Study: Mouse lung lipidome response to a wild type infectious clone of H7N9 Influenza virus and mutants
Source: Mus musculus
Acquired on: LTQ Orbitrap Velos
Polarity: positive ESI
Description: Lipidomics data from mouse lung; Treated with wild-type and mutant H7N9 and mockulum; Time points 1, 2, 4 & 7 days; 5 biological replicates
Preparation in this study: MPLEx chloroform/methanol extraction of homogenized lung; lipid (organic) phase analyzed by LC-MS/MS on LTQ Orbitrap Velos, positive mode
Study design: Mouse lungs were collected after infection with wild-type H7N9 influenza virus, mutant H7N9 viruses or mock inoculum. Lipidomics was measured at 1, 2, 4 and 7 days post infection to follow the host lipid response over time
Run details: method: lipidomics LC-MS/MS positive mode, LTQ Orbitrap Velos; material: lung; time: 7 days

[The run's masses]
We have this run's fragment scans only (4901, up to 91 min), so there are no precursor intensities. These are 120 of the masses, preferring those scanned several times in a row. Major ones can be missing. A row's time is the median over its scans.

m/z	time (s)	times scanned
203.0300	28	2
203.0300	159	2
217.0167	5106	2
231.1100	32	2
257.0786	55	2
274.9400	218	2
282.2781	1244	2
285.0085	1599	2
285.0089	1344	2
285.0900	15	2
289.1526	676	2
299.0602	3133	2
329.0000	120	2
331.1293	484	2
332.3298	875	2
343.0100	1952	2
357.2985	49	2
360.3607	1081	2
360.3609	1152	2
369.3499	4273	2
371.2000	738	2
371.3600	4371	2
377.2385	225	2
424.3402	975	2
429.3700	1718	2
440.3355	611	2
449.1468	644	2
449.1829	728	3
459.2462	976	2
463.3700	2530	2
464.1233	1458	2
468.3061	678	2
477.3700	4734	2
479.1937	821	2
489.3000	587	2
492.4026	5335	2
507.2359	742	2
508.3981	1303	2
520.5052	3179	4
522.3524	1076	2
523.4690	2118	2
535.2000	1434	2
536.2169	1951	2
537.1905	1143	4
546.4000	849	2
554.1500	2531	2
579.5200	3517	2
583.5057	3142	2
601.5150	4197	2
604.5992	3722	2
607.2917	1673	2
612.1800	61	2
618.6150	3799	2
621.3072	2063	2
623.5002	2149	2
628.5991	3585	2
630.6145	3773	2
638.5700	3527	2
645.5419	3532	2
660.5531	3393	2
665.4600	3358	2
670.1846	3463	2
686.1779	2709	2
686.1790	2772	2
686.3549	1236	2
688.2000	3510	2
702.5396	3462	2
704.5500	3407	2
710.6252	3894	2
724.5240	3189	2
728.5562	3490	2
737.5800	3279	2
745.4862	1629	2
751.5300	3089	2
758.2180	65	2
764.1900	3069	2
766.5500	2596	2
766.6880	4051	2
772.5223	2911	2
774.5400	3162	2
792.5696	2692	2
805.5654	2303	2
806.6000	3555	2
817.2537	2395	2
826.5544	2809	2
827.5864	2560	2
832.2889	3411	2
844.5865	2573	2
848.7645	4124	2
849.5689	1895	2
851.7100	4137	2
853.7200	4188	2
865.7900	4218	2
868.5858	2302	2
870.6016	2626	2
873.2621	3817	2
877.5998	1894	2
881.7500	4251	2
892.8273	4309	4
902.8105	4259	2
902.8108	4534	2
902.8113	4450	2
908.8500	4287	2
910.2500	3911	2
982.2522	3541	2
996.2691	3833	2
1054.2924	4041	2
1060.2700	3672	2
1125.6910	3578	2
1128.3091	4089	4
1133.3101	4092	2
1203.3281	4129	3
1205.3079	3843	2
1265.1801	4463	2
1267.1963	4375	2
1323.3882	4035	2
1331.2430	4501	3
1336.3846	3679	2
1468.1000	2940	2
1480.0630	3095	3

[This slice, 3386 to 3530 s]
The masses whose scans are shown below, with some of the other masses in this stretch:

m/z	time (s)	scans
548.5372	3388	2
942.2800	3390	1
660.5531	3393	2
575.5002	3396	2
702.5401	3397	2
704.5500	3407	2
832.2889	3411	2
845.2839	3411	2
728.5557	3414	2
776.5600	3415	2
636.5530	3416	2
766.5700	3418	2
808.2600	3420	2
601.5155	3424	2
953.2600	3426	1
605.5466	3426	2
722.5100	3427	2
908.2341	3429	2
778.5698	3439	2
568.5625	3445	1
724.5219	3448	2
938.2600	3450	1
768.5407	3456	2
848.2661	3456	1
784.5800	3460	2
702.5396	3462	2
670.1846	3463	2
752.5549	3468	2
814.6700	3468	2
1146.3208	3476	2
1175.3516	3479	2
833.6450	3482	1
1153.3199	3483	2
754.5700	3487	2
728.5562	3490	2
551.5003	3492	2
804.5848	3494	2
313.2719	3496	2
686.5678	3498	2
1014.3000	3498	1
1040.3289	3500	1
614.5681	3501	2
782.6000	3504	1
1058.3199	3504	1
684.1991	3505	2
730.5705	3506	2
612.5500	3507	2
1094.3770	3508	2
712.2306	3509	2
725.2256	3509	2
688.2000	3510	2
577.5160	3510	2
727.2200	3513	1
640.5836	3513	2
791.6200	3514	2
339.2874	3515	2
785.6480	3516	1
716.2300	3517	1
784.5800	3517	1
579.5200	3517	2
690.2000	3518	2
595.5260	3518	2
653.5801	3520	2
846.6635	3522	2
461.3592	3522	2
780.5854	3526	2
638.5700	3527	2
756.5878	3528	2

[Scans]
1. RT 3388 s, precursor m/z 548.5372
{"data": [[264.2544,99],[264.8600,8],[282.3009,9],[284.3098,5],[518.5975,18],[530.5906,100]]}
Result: Ion formula C36H70NO2+; adduct and structure open. A better scan would help confirm this. Much of the strong signal is not assigned to this ion.

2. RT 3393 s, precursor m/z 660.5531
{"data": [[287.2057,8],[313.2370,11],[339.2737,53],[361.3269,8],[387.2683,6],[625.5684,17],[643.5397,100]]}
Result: Ion formula C41H74NO5+; adduct and structure open. A better scan would help confirm this. Much of the strong signal is not assigned to this ion.

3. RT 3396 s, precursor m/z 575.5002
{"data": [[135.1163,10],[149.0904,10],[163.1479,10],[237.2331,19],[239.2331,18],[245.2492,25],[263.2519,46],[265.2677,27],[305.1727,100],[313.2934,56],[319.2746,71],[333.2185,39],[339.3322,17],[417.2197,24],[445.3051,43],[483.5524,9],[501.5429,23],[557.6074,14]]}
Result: Ion formula C37H67O4+; adduct and structure open. A better scan would help confirm this. Much of the strong signal is not assigned to this ion.

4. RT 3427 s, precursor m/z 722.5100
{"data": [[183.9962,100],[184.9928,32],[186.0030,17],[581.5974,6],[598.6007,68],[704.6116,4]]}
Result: Ion formula C41H73NO7P+; adduct and structure open. A better scan would help confirm this.

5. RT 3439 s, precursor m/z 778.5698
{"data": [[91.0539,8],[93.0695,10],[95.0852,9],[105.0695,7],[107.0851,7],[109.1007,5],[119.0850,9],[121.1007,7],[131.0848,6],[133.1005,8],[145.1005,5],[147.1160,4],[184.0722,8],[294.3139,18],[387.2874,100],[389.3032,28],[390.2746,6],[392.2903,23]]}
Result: Ion formula C45H81NO7P+; adduct and structure open. Confidence 1.00. Class: Glycerophospholipids.
Assigned peaks: 392.2903 C20H43NO4P+; 390.2746 C20H41NO4P+; 389.3032 C25H41O3+; 387.2874 C25H39O3+; 294.3139 C20H40N+; 184.0722 C5H15NO4P+; 147.1160 C11H15+; 145.1005 C11H13+; 133.1005 C10H13+; 131.0848 C10H11+; 121.1007 C9H13+; 119.0850 C9H11+; 109.1007 C8H13+; 107.0851 C8H11+; 105.0695 C8H9+; 95.0852 C7H11+; 93.0695 C7H9+; 91.0539 C7H7+

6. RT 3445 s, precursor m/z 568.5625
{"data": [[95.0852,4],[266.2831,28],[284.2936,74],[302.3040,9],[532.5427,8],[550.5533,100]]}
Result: Ion C36H74NO3+, likely [M+H]+ of C36H73NO3; structure open. Confidence 1.00.
Assigned peaks: 550.5533 C36H72NO2+ (H2O lost); 532.5427 C36H70NO+ (2 H2O lost); 302.3040 C18H40NO2+; 284.2936 C18H38NO+; 266.2831 C18H36N+; 95.0852 C7H11+

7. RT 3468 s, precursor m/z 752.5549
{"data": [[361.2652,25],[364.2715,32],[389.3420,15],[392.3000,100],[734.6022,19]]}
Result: Best ion formula, uncertain: C43H79NO7P+.

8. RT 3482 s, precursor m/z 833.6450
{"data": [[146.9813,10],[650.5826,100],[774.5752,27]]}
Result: Ion C47H91N2NaO6P+, likely [M+Na]+ of C47H91N2O6P; structure open. Confidence 0.98.
Assigned peaks: 774.5752 C44H82NNaO6P+ (C3H9N lost); 146.9813 C2H5NaO4P+

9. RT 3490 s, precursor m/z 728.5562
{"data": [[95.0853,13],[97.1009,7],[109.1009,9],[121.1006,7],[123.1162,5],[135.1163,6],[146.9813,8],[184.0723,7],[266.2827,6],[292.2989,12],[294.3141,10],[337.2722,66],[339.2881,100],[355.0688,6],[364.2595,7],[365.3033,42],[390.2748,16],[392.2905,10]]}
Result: Ion C41H79NO7P+, likely [M+H]+ of C41H78NO7P; structure open. Confidence 0.99. Class: Glycerophospholipids.
Assigned peaks: 392.2905 C20H43NO4P+; 390.2748 C20H41NO4P+; 365.3033 C23H41O3+; 364.2595 C18H39NO4P+; 339.2881 C21H39O3+; 337.2722 C21H37O3+; 294.3141 C20H40N+; 292.2989 C20H38N+; 266.2827 C18H36N+; 184.0723 C5H15NO4P+; 135.1163 C10H15+; 123.1162 C9H15+; 121.1006 C9H13+; 109.1009 C8H13+; 97.1009 C7H13+; 95.0853 C7H11+

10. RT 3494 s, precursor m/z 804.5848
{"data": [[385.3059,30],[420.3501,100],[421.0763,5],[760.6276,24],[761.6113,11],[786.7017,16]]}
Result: Ion formula C47H83NO7P+; adduct and structure open. A better scan would help confirm this. Confidence 0.98.

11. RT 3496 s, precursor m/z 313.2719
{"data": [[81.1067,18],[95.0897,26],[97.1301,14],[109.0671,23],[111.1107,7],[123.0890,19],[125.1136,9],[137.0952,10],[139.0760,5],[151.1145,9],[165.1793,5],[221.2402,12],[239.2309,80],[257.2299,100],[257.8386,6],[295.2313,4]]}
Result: Best ion formula, uncertain: C19H37O3+. A better scan would help confirm this. Much of the strong signal is not assigned to this ion.

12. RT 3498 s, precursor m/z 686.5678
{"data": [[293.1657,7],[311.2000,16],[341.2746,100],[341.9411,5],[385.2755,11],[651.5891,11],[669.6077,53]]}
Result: Best ion formula, uncertain: C43H76NO5+. A better scan would help confirm this.

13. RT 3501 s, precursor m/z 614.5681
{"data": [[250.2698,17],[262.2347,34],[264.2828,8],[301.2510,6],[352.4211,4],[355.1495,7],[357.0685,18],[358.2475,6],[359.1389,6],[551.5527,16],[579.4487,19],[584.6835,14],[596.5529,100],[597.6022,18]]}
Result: Best ion formula, uncertain: C37H76NO5+.

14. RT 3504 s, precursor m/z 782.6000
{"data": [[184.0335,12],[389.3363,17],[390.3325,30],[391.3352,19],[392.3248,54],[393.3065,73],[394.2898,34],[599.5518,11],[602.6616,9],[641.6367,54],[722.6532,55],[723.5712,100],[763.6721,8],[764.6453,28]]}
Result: Best ion formula, uncertain: C45H85NO7P+. A better scan would help confirm this.

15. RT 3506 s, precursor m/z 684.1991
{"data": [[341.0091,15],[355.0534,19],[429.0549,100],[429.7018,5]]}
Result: Likely siloxane background ion. A better scan would help confirm this. Confidence 0.93.

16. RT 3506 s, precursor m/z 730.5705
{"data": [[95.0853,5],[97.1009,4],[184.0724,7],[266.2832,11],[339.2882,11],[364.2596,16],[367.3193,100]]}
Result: Ion formula C41H81NO7P+; adduct and structure open. Confidence 0.99.
Assigned peaks: 367.3193 C23H43O3+; 364.2596 C18H39NO4P+; 339.2882 C21H39O3+; 266.2832 C18H36N+; 184.0724 C5H15NO4P+; 97.1009 C7H13+; 95.0853 C7H11+

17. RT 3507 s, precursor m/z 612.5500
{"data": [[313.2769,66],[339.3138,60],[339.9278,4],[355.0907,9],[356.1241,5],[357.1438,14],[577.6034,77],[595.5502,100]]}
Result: Best ion formula, uncertain: C37H74NO5+. A better scan would help confirm this.

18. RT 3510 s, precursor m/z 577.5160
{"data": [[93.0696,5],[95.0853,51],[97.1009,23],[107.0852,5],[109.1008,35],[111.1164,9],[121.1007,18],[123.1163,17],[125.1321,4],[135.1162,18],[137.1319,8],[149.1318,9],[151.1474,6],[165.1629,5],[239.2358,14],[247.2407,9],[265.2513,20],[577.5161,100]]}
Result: Ion formula C37H69O4+; adduct and structure open. Confidence 1.00.
Assigned peaks: 577.5161 precursor; 265.2513 C18H33O+; 247.2407 C18H31+; 239.2358 C16H31O+; 165.1629 C12H21+; 151.1474 C11H19+; 149.1318 C11H17+; 137.1319 C10H17+; 135.1162 C10H15+; 125.1321 C9H17+; 123.1163 C9H15+; 121.1007 C9H13+; 111.1164 C8H15+; 109.1008 C8H13+; 107.0852 C8H11+; 97.1009 C7H13+; 95.0853 C7H11+; 93.0696 C7H9+

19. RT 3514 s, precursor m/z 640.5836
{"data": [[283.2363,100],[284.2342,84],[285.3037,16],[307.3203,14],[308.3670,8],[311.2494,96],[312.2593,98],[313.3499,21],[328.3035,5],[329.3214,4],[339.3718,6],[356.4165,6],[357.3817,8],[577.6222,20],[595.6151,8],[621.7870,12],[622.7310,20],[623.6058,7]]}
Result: Best ion formula, uncertain: C39H78NO5+. A better scan would help confirm this. Much of the strong signal is not assigned to this ion.

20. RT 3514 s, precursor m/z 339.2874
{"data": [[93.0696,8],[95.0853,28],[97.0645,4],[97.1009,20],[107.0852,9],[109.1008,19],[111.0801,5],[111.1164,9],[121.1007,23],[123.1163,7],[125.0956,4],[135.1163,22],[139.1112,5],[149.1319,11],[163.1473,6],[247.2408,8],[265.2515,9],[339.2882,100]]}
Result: Ion formula C21H39O3+; adduct and structure open. Confidence 1.00.
Assigned peaks: 339.2882 precursor; 265.2515 C18H33O+ (C3H6O2 lost); 247.2408 C18H31+ (C3H8O3 lost); 163.1473 C12H19+; 149.1319 C11H17+; 139.1112 C9H15O+; 135.1163 C10H15+; 125.0956 C8H13O+; 123.1163 C9H15+; 121.1007 C9H13+; 111.1164 C8H15+; 111.0801 C7H11O+; 109.1008 C8H13+; 107.0852 C8H11+; 97.1009 C7H13+; 97.0645 C6H9O+; 95.0853 C7H11+; 93.0696 C7H9+

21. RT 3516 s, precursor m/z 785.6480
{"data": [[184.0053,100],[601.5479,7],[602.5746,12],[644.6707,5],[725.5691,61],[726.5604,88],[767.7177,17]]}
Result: Best ion formula, uncertain: C45H90N2O6P+. A better scan would help confirm this.

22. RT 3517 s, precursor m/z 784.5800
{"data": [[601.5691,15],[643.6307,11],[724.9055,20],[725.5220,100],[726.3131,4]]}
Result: Best ion formula, uncertain: C44H83NO8P+. A better scan would help confirm this. Much of the strong signal is not assigned to this ion.

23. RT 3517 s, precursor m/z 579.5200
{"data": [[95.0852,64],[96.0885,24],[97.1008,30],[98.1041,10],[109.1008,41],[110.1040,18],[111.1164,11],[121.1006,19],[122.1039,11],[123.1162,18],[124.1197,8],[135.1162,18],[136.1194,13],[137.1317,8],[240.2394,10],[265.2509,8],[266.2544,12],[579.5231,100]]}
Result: Fragments with one fitting formula: 137.1317 C10H17+, 135.1162 C10H15+, 123.1162 C9H15+, 121.1006 C9H13+, 111.1164 C8H15+, 109.1008 C8H13+, 97.1008 C7H13+, 95.0852 C7H11+.

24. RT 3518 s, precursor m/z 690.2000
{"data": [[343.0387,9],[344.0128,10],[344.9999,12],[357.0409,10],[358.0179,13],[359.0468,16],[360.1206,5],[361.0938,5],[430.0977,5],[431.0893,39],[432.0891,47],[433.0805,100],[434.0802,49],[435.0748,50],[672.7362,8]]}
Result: Formula candidates: C33H40NO11S2+ 0.40.

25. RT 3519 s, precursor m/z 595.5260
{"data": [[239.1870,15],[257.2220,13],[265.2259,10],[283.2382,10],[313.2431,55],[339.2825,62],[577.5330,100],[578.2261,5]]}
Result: Best ion formula, uncertain: C37H71O5+. Much of the strong signal is not assigned to this ion.

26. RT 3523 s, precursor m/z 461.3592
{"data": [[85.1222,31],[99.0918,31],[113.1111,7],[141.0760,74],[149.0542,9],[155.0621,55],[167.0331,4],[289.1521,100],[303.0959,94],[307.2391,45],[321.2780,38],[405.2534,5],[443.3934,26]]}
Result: Ion formula C29H49O4+; adduct and structure open. A better scan would help confirm this. Much of the strong signal is not assigned to this ion.

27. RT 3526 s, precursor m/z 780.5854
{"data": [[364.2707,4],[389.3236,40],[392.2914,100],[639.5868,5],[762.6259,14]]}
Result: Best ion formula, uncertain: C45H83NO7P+. Confidence 0.82.
Assigned peaks: 392.2914 C20H43NO4P+

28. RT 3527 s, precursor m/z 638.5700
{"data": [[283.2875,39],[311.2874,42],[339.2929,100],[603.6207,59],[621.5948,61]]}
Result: Ion formula C39H76NO5+; adduct and structure open. A better scan would help confirm this. Much of the strong signal is not assigned to this ion.

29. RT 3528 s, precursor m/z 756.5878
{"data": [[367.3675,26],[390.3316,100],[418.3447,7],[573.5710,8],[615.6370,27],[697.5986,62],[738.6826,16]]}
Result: Ion formula C43H83NO7P+; adduct and structure open. A better scan would help confirm this.

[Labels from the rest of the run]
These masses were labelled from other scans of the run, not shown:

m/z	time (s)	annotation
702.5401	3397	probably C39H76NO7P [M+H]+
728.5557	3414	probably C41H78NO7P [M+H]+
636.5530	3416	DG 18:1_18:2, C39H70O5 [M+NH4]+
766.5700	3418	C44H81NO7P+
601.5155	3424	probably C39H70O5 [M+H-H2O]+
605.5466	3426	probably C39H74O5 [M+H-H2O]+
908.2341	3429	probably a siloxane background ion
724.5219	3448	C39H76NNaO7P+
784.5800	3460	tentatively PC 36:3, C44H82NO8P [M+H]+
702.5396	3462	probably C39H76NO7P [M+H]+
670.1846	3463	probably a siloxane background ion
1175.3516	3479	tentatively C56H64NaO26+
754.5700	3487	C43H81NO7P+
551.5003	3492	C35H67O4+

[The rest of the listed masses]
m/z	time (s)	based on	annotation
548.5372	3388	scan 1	probably C36H70NO2+ (the spectrum may be mixed)
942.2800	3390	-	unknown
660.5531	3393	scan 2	probably C41H74NO5+ (the spectrum may be mixed)
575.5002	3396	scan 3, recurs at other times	probably C37H67O4+ (the spectrum may be mixed) (perhaps background, or a peak's tail)
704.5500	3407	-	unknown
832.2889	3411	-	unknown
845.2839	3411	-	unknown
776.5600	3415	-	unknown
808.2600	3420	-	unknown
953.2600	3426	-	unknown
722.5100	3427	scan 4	probably C41H73NO7P+
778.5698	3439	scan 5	C45H81NO7P+
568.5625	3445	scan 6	probably C36H73NO3 [M+H]+
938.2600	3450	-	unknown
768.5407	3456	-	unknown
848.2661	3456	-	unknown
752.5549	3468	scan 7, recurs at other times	tentatively C43H79NO7P+ (perhaps background, or a peak's tail)
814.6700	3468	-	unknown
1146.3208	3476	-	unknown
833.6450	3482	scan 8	probably C47H91N2O6P [M+Na]+
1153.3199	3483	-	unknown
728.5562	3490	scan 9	probably C41H78NO7P [M+H]+
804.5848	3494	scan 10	probably C47H83NO7P+
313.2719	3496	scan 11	tentatively C19H37O3+ (the spectrum may be mixed)
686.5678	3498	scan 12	tentatively C43H76NO5+
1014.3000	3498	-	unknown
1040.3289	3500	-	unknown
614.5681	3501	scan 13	tentatively C37H76NO5+
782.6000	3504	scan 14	tentatively C45H85NO7P+
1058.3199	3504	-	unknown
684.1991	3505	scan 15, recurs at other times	probably a siloxane background ion (perhaps background, or a peak's tail)
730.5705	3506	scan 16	C41H81NO7P+
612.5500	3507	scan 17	tentatively C37H74NO5+
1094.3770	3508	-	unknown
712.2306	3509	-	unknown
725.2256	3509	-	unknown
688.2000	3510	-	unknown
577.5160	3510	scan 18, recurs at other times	C37H69O4+ (perhaps background, or a peak's tail)
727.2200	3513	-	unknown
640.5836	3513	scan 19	tentatively C39H78NO5+ (the spectrum may be mixed)
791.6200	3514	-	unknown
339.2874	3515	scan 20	C21H39O3+
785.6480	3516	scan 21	tentatively C45H90N2O6P+
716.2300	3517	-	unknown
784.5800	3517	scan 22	tentatively C44H83NO8P+ (the spectrum may be mixed)
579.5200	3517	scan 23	unknown
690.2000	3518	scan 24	unknown
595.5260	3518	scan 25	tentatively C37H71O5+ (the spectrum may be mixed)
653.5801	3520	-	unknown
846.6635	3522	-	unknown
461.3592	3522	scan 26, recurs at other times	probably C29H49O4+ (the spectrum may be mixed) (perhaps background, or a peak's tail)
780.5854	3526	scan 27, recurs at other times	tentatively C45H83NO7P+ (perhaps background, or a peak's tail)
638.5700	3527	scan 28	probably C39H76NO5+ (the spectrum may be mixed)
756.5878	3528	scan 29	probably C43H83NO7P+